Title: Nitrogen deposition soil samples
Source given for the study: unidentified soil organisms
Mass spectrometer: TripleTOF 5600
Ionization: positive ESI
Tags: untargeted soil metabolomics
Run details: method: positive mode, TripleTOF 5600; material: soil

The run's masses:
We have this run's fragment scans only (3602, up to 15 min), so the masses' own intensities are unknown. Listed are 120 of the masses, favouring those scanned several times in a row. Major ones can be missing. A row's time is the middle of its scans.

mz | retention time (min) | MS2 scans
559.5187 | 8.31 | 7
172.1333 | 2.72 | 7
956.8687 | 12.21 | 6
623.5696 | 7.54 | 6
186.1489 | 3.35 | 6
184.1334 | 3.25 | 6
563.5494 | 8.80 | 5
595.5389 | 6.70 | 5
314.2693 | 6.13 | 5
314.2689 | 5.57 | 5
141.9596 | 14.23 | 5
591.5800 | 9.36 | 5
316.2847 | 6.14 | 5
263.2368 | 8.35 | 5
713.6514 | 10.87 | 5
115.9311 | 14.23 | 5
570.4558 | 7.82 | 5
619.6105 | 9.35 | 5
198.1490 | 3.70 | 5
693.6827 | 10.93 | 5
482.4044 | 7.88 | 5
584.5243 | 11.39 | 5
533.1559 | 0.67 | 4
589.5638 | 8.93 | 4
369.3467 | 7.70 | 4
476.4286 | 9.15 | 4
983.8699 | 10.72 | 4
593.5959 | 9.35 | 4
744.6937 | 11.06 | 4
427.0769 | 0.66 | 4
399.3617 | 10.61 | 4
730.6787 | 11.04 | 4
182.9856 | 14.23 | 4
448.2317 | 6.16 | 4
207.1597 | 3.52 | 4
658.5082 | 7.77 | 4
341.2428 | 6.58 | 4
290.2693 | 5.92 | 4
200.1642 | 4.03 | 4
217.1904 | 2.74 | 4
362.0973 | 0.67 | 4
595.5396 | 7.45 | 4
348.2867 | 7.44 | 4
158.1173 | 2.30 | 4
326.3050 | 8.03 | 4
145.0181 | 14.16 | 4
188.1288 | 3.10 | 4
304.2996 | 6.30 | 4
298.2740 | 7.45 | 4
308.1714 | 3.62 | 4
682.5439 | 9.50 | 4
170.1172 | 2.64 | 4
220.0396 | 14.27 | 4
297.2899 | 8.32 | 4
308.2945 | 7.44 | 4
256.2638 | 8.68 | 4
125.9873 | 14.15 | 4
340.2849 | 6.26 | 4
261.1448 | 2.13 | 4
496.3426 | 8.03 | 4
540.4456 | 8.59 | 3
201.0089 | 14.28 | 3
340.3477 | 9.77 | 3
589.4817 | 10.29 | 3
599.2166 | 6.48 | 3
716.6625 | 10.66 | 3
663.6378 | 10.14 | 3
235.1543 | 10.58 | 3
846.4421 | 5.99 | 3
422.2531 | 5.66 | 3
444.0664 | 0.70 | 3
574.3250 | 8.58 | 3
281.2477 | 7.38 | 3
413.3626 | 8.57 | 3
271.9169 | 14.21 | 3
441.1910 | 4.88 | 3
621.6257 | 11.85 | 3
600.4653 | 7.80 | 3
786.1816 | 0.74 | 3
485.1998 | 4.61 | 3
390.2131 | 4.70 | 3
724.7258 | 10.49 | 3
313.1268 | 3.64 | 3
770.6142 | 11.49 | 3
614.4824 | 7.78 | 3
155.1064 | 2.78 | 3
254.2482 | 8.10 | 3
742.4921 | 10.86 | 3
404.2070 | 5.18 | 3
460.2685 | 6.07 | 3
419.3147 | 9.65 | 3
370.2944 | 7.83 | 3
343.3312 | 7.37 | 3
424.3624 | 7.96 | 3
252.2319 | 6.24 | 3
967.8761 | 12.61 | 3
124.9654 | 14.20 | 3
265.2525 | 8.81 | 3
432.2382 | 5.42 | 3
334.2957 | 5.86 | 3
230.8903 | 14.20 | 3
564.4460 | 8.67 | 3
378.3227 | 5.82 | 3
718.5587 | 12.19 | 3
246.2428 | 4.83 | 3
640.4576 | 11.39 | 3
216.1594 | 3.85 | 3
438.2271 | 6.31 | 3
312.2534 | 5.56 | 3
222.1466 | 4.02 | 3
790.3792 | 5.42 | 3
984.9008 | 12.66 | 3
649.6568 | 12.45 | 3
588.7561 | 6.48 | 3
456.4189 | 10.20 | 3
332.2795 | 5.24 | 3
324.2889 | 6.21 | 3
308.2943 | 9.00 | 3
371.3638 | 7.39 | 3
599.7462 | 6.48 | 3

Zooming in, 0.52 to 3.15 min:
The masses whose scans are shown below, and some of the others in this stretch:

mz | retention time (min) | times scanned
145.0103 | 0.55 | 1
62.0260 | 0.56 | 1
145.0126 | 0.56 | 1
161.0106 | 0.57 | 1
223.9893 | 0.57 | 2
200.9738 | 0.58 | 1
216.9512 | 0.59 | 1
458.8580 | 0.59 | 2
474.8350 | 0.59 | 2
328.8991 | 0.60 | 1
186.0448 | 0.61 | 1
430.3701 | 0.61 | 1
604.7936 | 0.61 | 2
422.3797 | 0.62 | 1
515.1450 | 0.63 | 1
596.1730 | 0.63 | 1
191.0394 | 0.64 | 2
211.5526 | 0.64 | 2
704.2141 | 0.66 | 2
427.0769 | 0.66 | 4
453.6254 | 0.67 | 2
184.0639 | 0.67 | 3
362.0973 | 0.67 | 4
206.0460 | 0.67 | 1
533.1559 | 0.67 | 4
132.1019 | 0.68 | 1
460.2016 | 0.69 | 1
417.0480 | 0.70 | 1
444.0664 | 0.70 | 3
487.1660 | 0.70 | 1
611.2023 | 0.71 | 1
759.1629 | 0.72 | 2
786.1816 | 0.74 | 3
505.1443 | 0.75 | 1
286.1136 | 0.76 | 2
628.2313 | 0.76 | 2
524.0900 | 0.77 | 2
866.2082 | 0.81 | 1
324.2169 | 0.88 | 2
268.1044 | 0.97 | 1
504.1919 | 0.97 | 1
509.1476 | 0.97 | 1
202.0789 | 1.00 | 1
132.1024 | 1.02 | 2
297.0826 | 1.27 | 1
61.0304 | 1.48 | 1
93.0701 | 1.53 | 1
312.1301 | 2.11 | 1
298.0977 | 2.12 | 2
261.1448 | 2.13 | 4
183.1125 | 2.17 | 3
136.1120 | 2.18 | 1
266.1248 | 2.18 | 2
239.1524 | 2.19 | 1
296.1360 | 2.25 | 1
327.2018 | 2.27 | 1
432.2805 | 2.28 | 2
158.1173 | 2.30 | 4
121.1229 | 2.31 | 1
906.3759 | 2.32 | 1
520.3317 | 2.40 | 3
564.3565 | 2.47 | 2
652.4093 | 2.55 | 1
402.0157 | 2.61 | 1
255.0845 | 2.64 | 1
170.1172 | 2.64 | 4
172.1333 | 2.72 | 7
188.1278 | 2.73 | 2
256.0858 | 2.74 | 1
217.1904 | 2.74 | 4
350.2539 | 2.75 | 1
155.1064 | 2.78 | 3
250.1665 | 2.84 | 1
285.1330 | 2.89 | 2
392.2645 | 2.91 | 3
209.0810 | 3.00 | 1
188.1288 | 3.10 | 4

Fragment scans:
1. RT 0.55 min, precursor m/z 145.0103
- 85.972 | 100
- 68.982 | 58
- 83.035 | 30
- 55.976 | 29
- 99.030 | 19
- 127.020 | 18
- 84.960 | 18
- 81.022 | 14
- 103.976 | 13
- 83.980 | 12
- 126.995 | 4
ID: Reads as inorganic or metal-containing ion.

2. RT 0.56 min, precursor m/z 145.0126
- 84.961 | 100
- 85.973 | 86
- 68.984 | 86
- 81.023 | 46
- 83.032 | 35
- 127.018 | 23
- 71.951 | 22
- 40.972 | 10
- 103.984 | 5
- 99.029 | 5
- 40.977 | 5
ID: Reads as inorganic or metal-containing ion.

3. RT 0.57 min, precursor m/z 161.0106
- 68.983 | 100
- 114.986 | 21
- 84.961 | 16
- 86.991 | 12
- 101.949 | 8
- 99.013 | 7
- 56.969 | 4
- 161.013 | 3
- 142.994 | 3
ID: Reads as inorganic or metal-containing ion.

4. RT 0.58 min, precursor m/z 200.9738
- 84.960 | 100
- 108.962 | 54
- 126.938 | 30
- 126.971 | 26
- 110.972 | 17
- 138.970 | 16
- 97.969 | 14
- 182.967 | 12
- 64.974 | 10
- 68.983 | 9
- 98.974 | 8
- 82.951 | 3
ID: Reads as inorganic or metal-containing ion.

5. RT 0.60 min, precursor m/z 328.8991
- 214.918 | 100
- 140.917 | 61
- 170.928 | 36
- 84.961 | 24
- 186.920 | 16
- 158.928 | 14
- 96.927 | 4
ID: Reads as inorganic or metal-containing ion.

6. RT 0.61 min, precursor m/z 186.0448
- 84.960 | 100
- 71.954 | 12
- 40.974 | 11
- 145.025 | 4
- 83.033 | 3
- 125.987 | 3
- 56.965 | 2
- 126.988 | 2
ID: Reads as inorganic or metal-containing ion.

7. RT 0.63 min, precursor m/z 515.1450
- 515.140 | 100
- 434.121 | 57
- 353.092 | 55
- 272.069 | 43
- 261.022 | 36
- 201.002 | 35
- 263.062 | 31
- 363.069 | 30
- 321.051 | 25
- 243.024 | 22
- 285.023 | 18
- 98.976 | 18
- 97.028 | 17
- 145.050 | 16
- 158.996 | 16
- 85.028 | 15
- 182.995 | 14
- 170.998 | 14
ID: Mass differences fit C6H10O5 to 353.092. No formula scored well. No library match.

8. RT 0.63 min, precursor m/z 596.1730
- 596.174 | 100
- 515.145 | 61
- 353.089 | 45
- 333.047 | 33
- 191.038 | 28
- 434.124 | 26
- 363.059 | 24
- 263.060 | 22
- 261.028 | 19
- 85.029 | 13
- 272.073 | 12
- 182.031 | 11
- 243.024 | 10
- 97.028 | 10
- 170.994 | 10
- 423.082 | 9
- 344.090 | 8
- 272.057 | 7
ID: Mass differences fit C6H10O5 to 434.124. Small ions: 85.029 C4H5O2+. Tentative formulas, best first: C25H30N3O14+ 0.19. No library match.

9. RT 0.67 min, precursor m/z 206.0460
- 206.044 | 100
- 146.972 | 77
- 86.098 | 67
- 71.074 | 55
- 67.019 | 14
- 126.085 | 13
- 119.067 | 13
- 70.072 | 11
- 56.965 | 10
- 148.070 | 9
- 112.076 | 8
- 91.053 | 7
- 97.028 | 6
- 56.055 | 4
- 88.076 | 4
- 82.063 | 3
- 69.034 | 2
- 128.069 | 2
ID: The ion is C5H13NNaO4S+. This ion alone may not settle the call.
Assigned peaks: 67.019 = C4H3O+; 86.098 = C5H12N+; 88.076 = C4H10NO+; 97.028 = C5H5O2+; 146.972 = C2H4NaO4S+ loss of C3H9N; 206.044 = precursor

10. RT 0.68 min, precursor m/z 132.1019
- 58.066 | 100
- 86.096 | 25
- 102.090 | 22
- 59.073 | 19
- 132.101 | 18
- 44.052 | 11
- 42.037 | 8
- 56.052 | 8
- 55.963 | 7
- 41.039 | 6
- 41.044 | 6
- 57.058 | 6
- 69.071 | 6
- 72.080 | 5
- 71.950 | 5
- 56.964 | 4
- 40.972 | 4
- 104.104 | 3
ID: The ion is C6H14NO2+.
Possible structures for C6H13NO2 [M+H]+ (probability): Alanine betaine, CC(C(=O)[O-])[N+](C)(C)C 25%; none of these 75%
Assigned peaks: 41.039 = C3H5+ loss of C3H9NO2; 58.066 = C3H8N+ loss of C3H6O2; 69.071 = C5H9+ loss of CH5NO2; 72.080 = C4H10N+ loss of C2H4O2; 86.096 = C5H12N+ loss of CH2O2; 102.090 = C5H12NO+ loss of CH2O; 132.101 = precursor

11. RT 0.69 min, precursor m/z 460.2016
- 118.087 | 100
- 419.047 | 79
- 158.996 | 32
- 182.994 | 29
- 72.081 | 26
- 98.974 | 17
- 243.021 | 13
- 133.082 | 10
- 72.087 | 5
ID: Small ions: 118.087 C5H12NO2+, 72.081 C4H10N+. No formula scored well. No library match.

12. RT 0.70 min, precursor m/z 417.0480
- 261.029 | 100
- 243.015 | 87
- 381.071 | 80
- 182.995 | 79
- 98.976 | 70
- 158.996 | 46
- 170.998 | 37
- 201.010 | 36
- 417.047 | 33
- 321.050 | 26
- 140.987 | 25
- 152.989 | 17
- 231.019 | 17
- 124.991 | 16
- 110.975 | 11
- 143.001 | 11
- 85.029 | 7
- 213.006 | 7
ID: Mass differences fit HCl to 381.071. Small ions: 85.029 C4H5O2+. No formula scored well. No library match.

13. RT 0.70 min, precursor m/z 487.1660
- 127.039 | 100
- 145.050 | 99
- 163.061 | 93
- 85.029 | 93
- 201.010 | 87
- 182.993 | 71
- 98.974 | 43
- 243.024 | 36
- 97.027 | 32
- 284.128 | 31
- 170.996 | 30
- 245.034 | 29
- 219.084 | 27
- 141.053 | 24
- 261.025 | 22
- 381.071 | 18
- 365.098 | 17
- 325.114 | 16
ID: The ion is C18H31O15+. Class: Organooxygen compounds.
Assigned peaks: 85.029 = C4H5O2+; 127.039 = C6H7O3+; 145.050 = C6H9O4+; 163.061 = C6H11O5+; 261.025 = C9H9O9+; 325.114 = C12H21O10+

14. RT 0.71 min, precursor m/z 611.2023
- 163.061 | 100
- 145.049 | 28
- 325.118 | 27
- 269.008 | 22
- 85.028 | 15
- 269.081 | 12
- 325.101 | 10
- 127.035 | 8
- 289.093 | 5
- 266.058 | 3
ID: Tentative composition C28H35O15+. A better scan would help confirm this.
Assigned peaks: 85.028 = C4H5O2+; 145.049 = C6H9O4+; 163.061 = C6H11O5+; 269.081 = C16H13O4+; 289.093 = C12H17O8+

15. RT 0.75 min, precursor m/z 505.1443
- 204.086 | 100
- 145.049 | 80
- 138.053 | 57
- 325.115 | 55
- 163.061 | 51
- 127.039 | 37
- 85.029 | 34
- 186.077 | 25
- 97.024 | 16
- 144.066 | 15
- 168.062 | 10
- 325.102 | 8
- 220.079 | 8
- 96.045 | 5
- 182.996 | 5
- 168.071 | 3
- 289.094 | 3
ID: Tentative composition C16H30N2O14P+.
Possible structures for C16H29N2O14P [M+H]+ (probability): CC(=O)NC1C(OP(=O)(O)OC2OC(CO)C(O)C(O)C2NC(C)=O)OC(CO)C(O)C1O 17%; alpha-ManpAc-(1-P-6)-ManpAc, CC(=O)NC1C(O)OC(COP(=O)(O)OC2OC(CO)C(O)C(O)C2NC(C)=O)C(O)C1O 5%; diacetylchitobiose-6'-phosphate, CC(=O)NC1C(O)OC(CO)C(OC2OC(COP(=O)(O)O)C(O)C(O)C2NC(C)=O)C1O 3%; none of these 75%
Assigned peaks: 85.029 = C4H5O2+; 96.045 = C5H6NO+; 127.039 = C6H7O3+; 144.066 = C6H10NO3+; 145.049 = C6H9O4+; 163.061 = C6H11O5+; 182.996 = C6H4N2O3P+; 186.077 = C8H12NO4+; 204.086 = C8H14NO5+

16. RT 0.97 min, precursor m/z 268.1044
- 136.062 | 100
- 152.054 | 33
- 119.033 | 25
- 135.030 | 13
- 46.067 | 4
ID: Tentatively Adenosine, Nc1ncnc2c1ncn2C1OC(CO)C(O)C1O or a related isomer (C10H13N5O4, [M+H]+).
Possible structures for C10H13N5O4 [M+H]+ (probability): Adenosine, Nc1ncnc2c1ncn2C1OC(CO)C(O)C1O 43%; none of these 57%
Assigned peaks: 119.033 = C4H7O4+; 135.030 = C5H3N4O+; 136.062 = C5H6N5+

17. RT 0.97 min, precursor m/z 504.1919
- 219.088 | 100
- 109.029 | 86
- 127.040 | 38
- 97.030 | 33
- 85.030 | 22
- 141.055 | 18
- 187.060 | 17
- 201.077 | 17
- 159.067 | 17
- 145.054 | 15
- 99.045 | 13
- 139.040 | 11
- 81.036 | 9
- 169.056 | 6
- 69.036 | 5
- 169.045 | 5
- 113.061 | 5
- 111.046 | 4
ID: C18H34NO15+; most likely C18H30O15 as [M+NH4]+. No structure assigned.
Assigned peaks: 85.030 = C4H5O2+; 97.030 = C5H5O2+; 99.045 = C5H7O2+; 109.029 = C6H5O2+; 113.061 = C6H9O2+; 127.040 = C6H7O3+; 139.040 = C7H7O3+; 141.055 = C7H9O3+; 159.067 = C7H11O4+; 187.060 = C8H11O5+; 201.077 = C9H13O5+; 219.088 = C9H15O6+

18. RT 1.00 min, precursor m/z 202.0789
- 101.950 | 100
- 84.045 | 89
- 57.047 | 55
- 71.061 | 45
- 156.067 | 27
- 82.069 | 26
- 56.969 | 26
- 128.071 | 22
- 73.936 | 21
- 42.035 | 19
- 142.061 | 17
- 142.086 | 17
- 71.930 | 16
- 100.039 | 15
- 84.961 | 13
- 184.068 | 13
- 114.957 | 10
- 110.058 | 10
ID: Mass differences fit H2O to 184.068. Small ions: 71.061 C3H7N2+, 42.035 C2H4N+. No formula scored well. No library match.

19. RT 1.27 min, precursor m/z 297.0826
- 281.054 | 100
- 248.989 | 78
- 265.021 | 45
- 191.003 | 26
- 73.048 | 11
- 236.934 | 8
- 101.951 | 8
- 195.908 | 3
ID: Reads as siloxane background ion.

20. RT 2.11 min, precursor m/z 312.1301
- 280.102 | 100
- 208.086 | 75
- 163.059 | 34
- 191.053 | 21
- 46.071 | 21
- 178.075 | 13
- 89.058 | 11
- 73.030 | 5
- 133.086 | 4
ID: No formula scored well. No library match.

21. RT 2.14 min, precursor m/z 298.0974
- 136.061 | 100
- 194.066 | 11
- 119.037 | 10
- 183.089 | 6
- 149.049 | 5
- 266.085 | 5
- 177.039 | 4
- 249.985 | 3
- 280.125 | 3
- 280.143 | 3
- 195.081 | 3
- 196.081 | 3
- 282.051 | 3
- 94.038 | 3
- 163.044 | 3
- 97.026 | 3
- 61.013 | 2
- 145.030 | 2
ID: Formula C11H15N5O3S, ion [M+H]+. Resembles 5'-methylthioadenosine (CSCC1OC(n2cnc3c(N)ncnc32)C(O)C1O) but not peak for peak; possibly an isomer.
Assigned peaks: 136.061 = C5H6N5+

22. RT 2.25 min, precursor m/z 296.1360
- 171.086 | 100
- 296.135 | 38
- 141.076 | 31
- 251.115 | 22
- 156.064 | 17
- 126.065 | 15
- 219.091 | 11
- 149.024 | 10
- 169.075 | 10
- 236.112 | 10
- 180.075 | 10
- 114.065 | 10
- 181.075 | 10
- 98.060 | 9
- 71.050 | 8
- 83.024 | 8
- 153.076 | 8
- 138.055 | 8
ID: C12H18N5O4+; most likely C12H17N5O4 as [M+H]+. No structure assigned.
Assigned peaks: 71.050 = C4H7O+; 83.024 = C3H3N2O+; 98.060 = C5H8NO+; 114.065 = C4H8N3O+; 126.065 = C5H8N3O+; 138.055 = C7H8NO2+; 141.076 = C5H9N4O+; 149.024 = C8H5O3+; 153.076 = C6H9N4O+; 169.075 = C11H9N2+; 171.086 = C6H11N4O2+; 236.112 = C10H14N5O2+ loss of C2H4O2; 251.115 = C11H15N4O3+ loss of CH3NO; 296.135 = precursor

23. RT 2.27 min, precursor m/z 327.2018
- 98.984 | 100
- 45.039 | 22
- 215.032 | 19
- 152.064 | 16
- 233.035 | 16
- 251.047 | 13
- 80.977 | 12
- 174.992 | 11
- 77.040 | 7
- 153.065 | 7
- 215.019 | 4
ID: Tentative composition C14H31O8+. This ion alone may not settle the call. Much of the strong signal is not assigned to this ion.

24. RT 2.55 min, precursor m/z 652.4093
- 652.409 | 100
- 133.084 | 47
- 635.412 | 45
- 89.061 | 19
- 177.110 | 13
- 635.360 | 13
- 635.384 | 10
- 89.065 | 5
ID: [M+NH4]+ of C28H58O15, probably HO-PEG14-OH, OCCOCCOCCOCCOCCOCCOCCOCCOCCOCCOCCOCCOCCOCCO.

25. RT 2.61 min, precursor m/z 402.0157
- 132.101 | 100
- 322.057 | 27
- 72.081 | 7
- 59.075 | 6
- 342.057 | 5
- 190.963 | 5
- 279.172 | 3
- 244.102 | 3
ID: Mass differences fit SO3 to 322.057. Small ions: 72.081 C4H10N+. No formula scored well. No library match.

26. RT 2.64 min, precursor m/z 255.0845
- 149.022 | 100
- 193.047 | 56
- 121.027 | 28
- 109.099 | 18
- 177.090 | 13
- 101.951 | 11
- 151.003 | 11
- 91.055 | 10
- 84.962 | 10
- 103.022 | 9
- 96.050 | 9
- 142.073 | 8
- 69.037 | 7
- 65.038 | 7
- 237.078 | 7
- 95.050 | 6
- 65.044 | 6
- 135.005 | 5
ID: Small ions: 91.055 C7H7+. Tentative formulas, best first: C10H16NaO6+ 0.20. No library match.

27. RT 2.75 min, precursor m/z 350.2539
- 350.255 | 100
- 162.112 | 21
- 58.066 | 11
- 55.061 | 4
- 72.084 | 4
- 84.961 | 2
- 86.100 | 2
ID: Small ions: 58.066 C3H8N+. Tentative formulas, best first: C17H36NO6+ 0.34. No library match.

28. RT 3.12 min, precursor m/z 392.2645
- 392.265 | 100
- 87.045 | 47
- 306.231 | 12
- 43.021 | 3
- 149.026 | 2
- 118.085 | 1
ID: Tentative formulas, best first: C19H38NO7+ 0.60. Under C19H38NO7+: fragment formulas: 306.231 C15H32NO5+, 87.045 C4H7O2+. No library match.

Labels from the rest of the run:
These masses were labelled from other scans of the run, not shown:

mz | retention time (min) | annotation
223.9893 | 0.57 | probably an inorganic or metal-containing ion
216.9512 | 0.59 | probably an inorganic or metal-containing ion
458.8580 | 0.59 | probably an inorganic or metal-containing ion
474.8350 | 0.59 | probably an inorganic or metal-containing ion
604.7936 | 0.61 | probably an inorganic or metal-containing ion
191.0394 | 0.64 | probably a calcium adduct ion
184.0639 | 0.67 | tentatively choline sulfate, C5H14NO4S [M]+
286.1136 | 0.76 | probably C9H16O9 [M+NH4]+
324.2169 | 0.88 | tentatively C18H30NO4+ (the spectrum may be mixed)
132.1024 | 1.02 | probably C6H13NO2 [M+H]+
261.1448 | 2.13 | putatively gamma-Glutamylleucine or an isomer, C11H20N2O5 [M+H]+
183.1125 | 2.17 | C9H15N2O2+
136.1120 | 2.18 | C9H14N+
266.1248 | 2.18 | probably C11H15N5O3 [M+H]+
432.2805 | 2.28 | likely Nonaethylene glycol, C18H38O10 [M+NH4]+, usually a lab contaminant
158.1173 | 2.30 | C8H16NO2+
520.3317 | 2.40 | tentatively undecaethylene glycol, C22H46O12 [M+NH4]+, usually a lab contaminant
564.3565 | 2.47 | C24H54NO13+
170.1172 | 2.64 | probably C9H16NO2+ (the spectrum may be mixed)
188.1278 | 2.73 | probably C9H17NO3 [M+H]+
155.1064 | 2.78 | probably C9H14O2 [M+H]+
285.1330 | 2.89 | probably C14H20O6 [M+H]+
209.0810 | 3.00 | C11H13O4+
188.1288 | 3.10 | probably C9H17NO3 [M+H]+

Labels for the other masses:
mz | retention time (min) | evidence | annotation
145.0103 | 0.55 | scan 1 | probably an inorganic or metal-containing ion
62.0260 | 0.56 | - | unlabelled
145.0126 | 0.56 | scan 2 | probably an inorganic or metal-containing ion
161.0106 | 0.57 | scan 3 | probably an inorganic or metal-containing ion
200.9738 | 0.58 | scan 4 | probably an inorganic or metal-containing ion
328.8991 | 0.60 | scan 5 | probably an inorganic or metal-containing ion
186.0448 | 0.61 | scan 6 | probably an inorganic or metal-containing ion
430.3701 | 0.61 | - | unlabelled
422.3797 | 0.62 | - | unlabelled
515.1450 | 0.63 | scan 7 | unlabelled
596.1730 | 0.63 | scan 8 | unlabelled
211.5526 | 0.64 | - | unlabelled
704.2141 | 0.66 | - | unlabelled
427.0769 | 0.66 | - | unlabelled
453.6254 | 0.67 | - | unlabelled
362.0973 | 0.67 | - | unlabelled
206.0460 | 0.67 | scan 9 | probably C5H13NNaO4S+
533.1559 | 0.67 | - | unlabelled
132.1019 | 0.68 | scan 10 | C6H14NO2+
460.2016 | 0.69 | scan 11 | unlabelled
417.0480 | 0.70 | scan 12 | unlabelled
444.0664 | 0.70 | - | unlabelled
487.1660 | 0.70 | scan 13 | C18H31O15+
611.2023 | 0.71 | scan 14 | tentatively C28H35O15+
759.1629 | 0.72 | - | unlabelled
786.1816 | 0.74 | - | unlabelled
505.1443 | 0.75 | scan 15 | tentatively C16H30N2O14P+
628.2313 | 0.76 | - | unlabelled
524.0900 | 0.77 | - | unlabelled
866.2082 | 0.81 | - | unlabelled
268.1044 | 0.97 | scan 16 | tentatively Adenosine or an isomer, C10H13N5O4 [M+H]+
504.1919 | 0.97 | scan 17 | probably C18H30O15 [M+NH4]+
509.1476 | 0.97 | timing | probably [M+Na]+ of the molecule that gives 504.1919 (C18H30O15)
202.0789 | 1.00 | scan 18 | unlabelled
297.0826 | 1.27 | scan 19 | probably a siloxane background ion
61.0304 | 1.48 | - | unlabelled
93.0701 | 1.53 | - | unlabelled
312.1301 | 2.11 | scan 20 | unlabelled
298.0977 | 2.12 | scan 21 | tentatively 5'-methylthioadenosine or an isomer, C11H15N5O3S [M+H]+
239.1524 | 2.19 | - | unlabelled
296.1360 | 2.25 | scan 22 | probably C12H17N5O4 [M+H]+
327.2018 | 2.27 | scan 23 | tentatively C14H31O8+ (the spectrum may be mixed)
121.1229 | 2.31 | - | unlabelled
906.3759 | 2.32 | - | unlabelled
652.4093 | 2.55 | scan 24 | likely HO-PEG14-OH, C28H58O15 [M+NH4]+, usually a lab contaminant
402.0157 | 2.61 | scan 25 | unlabelled
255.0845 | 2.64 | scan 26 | unlabelled
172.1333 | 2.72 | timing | probably [M+NH4]+ of the molecule that gives 155.1064 (C9H14O2)
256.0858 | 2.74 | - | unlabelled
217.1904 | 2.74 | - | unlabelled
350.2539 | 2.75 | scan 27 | unlabelled
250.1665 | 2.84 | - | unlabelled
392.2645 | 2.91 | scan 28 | unlabelled

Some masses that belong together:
- At 0.97 min, 2 masses probably come from one molecule, C18H30O15: 504.1919 [M+NH4]+ and 509.1476 [M+Na]+.
- At 2.78 min, 2 masses probably come from one molecule, C9H14O2: 155.1064 [M+H]+ and 172.1333 [M+NH4]+.